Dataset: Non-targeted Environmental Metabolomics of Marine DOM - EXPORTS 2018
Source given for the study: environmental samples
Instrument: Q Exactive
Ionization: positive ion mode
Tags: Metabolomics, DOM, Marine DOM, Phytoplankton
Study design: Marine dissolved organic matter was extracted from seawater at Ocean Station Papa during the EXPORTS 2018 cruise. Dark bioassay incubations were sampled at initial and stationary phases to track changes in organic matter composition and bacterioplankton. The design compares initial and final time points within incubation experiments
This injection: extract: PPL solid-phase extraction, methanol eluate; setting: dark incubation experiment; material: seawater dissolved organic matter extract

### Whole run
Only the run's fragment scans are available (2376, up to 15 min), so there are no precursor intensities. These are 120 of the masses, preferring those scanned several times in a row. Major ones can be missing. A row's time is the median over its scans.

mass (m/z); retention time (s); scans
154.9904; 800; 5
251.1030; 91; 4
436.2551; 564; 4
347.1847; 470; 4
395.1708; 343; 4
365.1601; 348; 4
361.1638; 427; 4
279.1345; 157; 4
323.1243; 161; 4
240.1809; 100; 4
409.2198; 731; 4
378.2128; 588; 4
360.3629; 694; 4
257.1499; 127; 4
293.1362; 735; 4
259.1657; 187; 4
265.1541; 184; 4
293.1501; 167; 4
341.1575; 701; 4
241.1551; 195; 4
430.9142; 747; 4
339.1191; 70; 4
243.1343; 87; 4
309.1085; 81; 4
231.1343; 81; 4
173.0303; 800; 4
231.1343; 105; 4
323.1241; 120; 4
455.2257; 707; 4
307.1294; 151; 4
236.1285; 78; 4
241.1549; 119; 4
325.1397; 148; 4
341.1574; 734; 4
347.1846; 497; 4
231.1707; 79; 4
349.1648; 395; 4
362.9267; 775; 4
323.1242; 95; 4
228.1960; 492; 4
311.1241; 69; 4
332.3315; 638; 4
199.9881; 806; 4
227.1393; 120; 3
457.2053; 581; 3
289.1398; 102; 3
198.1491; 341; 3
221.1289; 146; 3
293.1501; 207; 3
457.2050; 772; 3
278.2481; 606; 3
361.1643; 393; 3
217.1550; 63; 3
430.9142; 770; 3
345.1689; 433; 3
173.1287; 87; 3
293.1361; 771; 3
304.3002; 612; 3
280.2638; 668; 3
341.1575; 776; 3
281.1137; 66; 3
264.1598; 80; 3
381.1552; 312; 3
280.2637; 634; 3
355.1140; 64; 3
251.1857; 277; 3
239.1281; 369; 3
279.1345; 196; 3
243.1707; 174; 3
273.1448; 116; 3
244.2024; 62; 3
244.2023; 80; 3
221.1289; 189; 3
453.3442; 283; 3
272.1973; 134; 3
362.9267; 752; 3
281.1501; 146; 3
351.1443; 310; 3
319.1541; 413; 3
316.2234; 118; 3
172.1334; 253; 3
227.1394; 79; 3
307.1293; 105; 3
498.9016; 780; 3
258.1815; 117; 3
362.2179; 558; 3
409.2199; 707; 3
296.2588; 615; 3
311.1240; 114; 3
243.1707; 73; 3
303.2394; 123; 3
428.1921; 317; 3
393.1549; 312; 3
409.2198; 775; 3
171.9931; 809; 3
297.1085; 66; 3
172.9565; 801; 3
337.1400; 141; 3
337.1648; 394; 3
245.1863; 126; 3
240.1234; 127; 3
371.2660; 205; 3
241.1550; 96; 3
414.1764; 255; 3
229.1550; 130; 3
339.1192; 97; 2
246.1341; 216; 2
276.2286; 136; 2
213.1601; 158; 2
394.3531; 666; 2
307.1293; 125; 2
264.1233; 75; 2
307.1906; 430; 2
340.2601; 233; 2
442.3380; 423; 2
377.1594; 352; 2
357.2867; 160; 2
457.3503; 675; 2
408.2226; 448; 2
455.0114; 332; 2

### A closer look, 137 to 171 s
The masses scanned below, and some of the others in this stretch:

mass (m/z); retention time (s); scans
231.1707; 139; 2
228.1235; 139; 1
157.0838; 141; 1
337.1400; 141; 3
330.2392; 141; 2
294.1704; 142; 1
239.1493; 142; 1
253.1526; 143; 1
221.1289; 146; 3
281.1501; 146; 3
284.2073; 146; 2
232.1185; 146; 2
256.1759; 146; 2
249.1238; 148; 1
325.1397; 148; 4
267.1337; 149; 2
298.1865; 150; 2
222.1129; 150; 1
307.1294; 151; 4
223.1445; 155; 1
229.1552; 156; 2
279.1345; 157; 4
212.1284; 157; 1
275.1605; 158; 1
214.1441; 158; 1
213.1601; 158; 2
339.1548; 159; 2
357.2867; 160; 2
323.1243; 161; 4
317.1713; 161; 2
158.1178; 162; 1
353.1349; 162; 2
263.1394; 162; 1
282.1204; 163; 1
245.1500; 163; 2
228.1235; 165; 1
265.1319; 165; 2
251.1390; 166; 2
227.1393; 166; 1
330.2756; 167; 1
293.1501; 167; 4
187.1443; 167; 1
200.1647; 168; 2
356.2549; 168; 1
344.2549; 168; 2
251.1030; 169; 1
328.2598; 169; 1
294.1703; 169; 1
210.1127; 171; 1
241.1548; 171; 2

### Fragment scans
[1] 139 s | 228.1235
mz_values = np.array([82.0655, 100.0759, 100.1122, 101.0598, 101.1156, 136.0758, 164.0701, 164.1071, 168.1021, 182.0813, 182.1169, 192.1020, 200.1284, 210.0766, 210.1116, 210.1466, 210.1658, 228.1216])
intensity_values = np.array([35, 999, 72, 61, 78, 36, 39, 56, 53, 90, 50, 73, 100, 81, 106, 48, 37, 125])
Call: Fragment formulas: 200.1284 C10H18NO3+, 192.1020 C11H14NO2+, 182.0813 C9H12NO3+, 100.0759 C5H10NO+. Ion formula C11H18NO4+; adduct and structure open.

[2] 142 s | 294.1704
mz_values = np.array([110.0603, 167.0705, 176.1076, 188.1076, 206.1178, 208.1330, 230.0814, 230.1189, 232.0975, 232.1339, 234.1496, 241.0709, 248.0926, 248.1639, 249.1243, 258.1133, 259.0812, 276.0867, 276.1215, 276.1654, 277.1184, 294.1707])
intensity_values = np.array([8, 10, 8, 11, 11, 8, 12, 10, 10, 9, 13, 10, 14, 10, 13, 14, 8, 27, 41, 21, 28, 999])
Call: Assigned product ions: 234.1496 C14H20NO2+, 206.1178 C12H16NO2+, 188.1076 C12H14NO+. Best ion formula, uncertain: C16H24NO4+.

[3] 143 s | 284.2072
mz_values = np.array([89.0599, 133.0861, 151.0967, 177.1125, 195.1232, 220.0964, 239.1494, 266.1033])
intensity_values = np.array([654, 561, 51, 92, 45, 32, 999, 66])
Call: Peaks explained: 239.1494 C10H23O6+, 89.0599 C4H9O2+. Tentatively 3,6,9,12,15-Pentaoxaheptadecan-1-ol, CCOCCOCCOCCOCCOCCO (C12H26O6, [M+NH4]+). Likely class: Organooxygen compounds.
Ranked candidates for C12H26O6 [M+NH4]+: 3,6,9,12,15-Pentaoxaheptadecan-1-ol, CCOCCOCCOCCOCCOCCO (0.54); not listed (0.46)

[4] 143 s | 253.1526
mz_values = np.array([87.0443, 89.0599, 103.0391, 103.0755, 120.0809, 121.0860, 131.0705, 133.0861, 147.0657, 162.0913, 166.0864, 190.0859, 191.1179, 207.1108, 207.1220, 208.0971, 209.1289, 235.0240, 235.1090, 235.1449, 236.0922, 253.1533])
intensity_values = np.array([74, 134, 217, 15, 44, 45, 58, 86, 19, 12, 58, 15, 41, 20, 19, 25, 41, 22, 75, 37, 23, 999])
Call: Ion formula C11H22N2NaO3+; adduct and structure open. Likely class: Fatty Acyls. Another ion of the same compound would help confirm this.

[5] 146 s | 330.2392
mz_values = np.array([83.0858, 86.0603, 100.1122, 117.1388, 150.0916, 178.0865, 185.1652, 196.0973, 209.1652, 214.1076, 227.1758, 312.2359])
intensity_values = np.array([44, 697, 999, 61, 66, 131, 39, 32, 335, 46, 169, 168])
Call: Formula candidates: C16H32N3O4+, score 0.51. The first would be C16H31N3O4 as [M+H]+. If C16H32N3O4+: assigned product ions: 100.1122 C6H14N+, 86.0603 C4H8NO+.

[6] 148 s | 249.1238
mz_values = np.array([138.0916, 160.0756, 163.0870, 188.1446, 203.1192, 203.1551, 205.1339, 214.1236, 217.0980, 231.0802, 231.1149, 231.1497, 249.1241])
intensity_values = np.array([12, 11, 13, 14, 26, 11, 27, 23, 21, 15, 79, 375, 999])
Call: Peaks explained: 217.0980 C12H13N2O2+, 205.1339 C12H17N2O+. Ion formula C13H17N2O3+; adduct and structure open.

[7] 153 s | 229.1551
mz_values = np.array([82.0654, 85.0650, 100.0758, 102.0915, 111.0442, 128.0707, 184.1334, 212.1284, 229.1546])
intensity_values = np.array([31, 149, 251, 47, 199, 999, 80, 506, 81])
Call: Assigned ions: 212.1284 C11H18NO3+, 128.0707 C6H10NO2+, 111.0442 C6H7O2+, 100.0758 C5H10NO+. Ion formula C11H21N2O3+; adduct and structure open.

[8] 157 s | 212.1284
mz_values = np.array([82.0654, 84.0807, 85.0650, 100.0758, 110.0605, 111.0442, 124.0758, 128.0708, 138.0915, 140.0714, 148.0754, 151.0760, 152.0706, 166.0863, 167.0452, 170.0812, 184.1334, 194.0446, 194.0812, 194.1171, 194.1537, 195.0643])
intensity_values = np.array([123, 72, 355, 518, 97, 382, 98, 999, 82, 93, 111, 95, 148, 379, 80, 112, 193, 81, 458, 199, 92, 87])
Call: Fragments: 194.1171 C11H16NO2+, 166.0863 C9H12NO2+, 128.0708 C6H10NO2+, 111.0442 C6H7O2+, 100.0758 C5H10NO+, 85.0650 C5H9O+. Ion formula C11H18NO3+; adduct and structure open.

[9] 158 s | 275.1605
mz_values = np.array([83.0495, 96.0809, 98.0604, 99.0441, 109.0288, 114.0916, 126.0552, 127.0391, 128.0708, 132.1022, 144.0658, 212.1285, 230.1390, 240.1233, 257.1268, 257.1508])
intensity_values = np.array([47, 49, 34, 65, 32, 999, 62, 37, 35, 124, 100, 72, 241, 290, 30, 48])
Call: Assigned product ions: 240.1233 C12H18NO4+, 230.1390 C11H20NO4+, 132.1022 C6H14NO2+, 114.0916 C6H12NO+. Ion C12H23N2O5+, likely [M+H]+ of C12H22N2O5; structure open.

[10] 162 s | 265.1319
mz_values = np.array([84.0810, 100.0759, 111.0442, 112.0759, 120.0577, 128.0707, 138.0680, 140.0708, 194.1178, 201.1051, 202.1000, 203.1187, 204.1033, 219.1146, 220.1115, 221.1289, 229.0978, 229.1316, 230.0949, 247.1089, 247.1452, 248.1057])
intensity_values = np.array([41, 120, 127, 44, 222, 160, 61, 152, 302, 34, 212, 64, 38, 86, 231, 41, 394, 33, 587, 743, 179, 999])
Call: Best ion formula, uncertain: C12H22KN2O2+. Another ion of the same compound would help confirm this.

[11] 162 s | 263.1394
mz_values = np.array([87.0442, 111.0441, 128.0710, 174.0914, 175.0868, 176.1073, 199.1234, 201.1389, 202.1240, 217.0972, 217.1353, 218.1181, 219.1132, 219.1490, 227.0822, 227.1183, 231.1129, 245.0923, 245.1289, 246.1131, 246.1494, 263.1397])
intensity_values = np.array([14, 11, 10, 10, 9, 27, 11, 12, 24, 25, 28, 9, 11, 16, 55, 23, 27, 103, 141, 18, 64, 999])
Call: Assigned product ions: 245.1289 C14H17N2O2+, 231.1129 C13H15N2O2+, 217.0972 C12H13N2O2+, 176.1073 C11H14NO+. Best ion formula, uncertain: C14H19N2O3+. May be an in-source fragment.

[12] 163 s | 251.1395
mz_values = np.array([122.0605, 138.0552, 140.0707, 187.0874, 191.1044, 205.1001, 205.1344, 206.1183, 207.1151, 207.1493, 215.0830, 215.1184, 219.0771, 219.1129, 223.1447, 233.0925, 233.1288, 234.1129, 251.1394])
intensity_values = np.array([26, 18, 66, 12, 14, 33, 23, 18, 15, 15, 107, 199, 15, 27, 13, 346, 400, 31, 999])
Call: Ion C13H19N2O3+, likely [M+H]+ of C13H18N2O3; structure open.

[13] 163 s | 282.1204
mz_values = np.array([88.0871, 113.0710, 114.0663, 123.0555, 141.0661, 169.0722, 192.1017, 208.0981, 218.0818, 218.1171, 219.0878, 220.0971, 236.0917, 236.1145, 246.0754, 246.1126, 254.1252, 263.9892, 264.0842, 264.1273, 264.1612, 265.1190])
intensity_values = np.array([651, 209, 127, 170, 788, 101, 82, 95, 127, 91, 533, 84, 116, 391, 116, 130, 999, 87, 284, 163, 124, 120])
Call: Fragments: 254.1252 C10H16N5O3+, 236.1145 C10H14N5O2+, 219.0878 C10H11N4O2+, 141.0661 C6H9N2O2+, 113.0710 C5H9N2O+, 88.0871 C3H10N3+. Ion C11H16N5O4+, likely [M+H]+ of C11H15N5O4; structure open.

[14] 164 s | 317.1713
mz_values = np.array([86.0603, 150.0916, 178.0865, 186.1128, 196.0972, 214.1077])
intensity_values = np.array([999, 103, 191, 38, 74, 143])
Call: Assigned ions: 214.1077 C10H16NO4+, 196.0972 C10H14NO3+, 150.0916 C9H12NO+, 86.0603 C4H8NO+. Tentatively 4-{5-[(3-carboxypropyl)carbamoyl]pentanamido}butanoic acid, O=C(O)CCCNC(=O)CCCCC(=O)NCCCC(=O)O (C14H24N2O6, [M+H]+). Likely class: Carboxylic acids and derivatives.
Ranked candidates for C14H24N2O6 [M+H]+: 4-{5-[(3-carboxypropyl)carbamoyl]pentanamido}butanoic acid, O=C(O)CCCNC(=O)CCCCC(=O)NCCCC(=O)O (0.57); not listed (0.43)

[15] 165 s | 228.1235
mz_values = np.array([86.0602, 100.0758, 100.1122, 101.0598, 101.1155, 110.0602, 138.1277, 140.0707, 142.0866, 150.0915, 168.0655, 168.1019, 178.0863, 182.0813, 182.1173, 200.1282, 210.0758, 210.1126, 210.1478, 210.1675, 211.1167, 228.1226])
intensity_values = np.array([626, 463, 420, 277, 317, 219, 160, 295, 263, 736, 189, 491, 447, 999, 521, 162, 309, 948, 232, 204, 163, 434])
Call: Fragments: 210.1126 C11H16NO3+, 182.1173 C10H16NO2+, 182.0813 C9H12NO3+, 168.1019 C9H14NO2+, 150.0915 C9H12NO+, 86.0602 C4H8NO+. Ion formula C11H18NO4+; adduct and structure open.

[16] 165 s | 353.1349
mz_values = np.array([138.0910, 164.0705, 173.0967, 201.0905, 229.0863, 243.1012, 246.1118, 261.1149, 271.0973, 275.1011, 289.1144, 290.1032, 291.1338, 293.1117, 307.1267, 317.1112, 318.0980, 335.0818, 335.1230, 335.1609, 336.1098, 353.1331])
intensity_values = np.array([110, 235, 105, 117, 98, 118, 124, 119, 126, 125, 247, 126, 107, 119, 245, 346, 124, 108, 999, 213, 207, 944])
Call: Fragments: 290.1032 C15H16NO5+, 246.1118 C14H16NO3+, 164.0705 C9H10NO2+. Best ion formula, uncertain: C16H21N2O7+.

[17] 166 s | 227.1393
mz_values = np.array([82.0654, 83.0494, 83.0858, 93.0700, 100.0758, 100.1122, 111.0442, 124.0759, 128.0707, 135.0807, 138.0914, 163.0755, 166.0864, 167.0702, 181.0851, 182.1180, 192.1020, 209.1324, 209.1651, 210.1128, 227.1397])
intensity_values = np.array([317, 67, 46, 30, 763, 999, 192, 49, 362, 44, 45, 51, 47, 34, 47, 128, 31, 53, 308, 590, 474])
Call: Peaks explained: 210.1128 C11H16NO3+, 100.1122 C6H14N+, 100.0758 C5H10NO+. Ion C11H19N2O3+, likely [M+H]+ of C11H18N2O3; structure open.

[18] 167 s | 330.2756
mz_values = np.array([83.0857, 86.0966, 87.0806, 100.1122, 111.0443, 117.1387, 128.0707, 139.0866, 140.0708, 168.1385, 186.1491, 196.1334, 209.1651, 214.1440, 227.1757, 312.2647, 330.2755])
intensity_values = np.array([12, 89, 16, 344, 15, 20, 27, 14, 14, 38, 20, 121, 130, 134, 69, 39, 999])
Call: Assigned ions: 312.2647 C17H34N3O2+, 227.1757 C12H23N2O2+, 214.1440 C11H20NO3+, 168.1385 C10H18NO+, 100.1122 C6H14N+, 86.0966 C5H12N+. Ion C17H36N3O3+, likely [M+H]+ of C17H35N3O3; structure open.

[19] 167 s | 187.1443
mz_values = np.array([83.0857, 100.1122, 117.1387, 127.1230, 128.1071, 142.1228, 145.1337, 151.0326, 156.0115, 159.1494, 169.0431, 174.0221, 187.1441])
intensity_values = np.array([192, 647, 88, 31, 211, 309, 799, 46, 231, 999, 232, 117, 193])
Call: Peaks explained: 159.1494 C8H19N2O+, 145.1337 C7H17N2O+, 100.1122 C6H14N+. Tentatively N-(6-formamidohexyl)acetamide, CC(=O)NCCCCCCNC=O (C9H18N2O2, [M+H]+). Likely class: Carboxylic acids and derivatives.
Ranked candidates for C9H18N2O2 [M+H]+: N-(6-formamidohexyl)acetamide, CC(=O)NCCCCCCNC=O (0.64); not listed (0.36)

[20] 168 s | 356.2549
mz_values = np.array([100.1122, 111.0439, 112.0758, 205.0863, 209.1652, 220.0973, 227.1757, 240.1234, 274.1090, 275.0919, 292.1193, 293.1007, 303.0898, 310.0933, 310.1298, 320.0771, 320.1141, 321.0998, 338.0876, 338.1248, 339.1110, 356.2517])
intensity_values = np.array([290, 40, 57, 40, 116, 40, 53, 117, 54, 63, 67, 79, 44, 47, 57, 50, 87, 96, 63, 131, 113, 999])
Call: By mass alone: 112.0758 C6H10NO+, 111.0439 C6H7O2+, 100.1122 C6H14N+.

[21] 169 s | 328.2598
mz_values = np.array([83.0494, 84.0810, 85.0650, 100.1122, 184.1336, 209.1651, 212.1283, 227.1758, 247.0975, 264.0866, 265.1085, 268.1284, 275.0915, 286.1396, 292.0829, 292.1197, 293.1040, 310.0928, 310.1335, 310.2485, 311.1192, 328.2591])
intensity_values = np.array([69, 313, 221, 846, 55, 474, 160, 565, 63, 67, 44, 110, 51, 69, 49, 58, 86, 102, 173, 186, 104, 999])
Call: Assigned ions: 310.2485 C17H32N3O2+, 227.1758 C12H23N2O2+, 209.1651 C12H21N2O+, 100.1122 C6H14N+, 85.0650 C5H9O+, 84.0810 C5H10N+. Ion C17H34N3O3+, likely [M+H]+ of C17H33N3O3; structure open.

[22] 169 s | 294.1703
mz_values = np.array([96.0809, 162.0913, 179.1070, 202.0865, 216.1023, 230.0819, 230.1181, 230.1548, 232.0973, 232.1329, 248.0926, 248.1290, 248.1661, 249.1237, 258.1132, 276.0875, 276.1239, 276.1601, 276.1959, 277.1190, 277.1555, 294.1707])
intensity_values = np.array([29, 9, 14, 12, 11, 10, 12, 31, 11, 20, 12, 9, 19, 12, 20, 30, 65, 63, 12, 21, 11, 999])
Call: Fragment formulas: 276.1601 C16H22NO3+, 230.1548 C15H20NO+. Ion formula C16H24NO4+; adduct and structure open.

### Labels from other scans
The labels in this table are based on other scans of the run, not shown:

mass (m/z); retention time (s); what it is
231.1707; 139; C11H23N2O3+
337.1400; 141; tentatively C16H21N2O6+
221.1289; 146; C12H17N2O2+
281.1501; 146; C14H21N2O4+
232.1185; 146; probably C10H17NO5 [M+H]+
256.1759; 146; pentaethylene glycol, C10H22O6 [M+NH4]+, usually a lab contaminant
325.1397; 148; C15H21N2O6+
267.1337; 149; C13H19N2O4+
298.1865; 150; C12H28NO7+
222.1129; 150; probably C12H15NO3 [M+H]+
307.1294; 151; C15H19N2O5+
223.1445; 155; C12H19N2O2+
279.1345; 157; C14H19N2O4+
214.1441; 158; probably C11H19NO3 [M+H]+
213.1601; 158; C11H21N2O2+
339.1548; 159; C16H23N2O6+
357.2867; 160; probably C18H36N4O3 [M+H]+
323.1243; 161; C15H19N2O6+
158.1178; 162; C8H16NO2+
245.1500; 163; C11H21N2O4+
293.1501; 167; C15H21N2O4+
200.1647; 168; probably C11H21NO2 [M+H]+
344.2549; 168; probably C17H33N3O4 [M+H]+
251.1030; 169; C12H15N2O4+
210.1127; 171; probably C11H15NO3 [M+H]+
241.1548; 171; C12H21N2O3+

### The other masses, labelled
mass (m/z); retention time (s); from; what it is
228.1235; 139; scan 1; C11H18NO4+
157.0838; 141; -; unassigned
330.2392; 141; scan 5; unassigned
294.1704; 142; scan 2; tentatively C16H24NO4+
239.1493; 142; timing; probably [M+H]+ of the molecule that gives 256.1759 (pentaethylene glycol), usually a lab contaminant
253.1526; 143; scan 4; probably C11H22N2NaO3+
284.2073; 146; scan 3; tentatively 3,6,9,12,15-Pentaoxaheptadecan-1-ol, C12H26O6 [M+NH4]+, usually a lab contaminant
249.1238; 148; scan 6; probably C13H17N2O3+
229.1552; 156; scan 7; C11H21N2O3+
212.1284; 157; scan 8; C11H18NO3+
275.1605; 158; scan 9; probably C12H22N2O5 [M+H]+
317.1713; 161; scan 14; tentatively 4-{5-[(3-carboxypropyl)carbamoyl]pentanamido}butanoic acid, C14H24N2O6 [M+H]+
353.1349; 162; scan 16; tentatively C16H21N2O7+
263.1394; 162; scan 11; tentatively C14H19N2O3+
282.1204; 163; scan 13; probably C11H15N5O4 [M+H]+
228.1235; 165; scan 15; C11H18NO4+
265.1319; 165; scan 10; tentatively C12H22KN2O2+
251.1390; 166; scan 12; probably C13H18N2O3 [M+H]+
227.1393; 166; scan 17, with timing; probably [M+NH4]+ of the molecule that gives 210.1127 (C11H15NO3)
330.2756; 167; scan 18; probably C17H35N3O3 [M+H]+
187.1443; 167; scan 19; tentatively N-(6-formamidohexyl)acetamide, C9H18N2O2 [M+H]+
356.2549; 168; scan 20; unassigned
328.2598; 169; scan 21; probably C17H33N3O3 [M+H]+
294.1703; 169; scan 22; C16H24NO4+

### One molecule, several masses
- At 146 s, 2 masses probably come from one molecule, pentaethylene glycol (C10H22O6), usually a lab contaminant: 256.1759 [M+NH4]+ and 239.1493 [M+H]+.
- At 171 s, 2 masses probably come from one molecule, C11H15NO3: 210.1127 [M+H]+ and 227.1393 [M+NH4]+.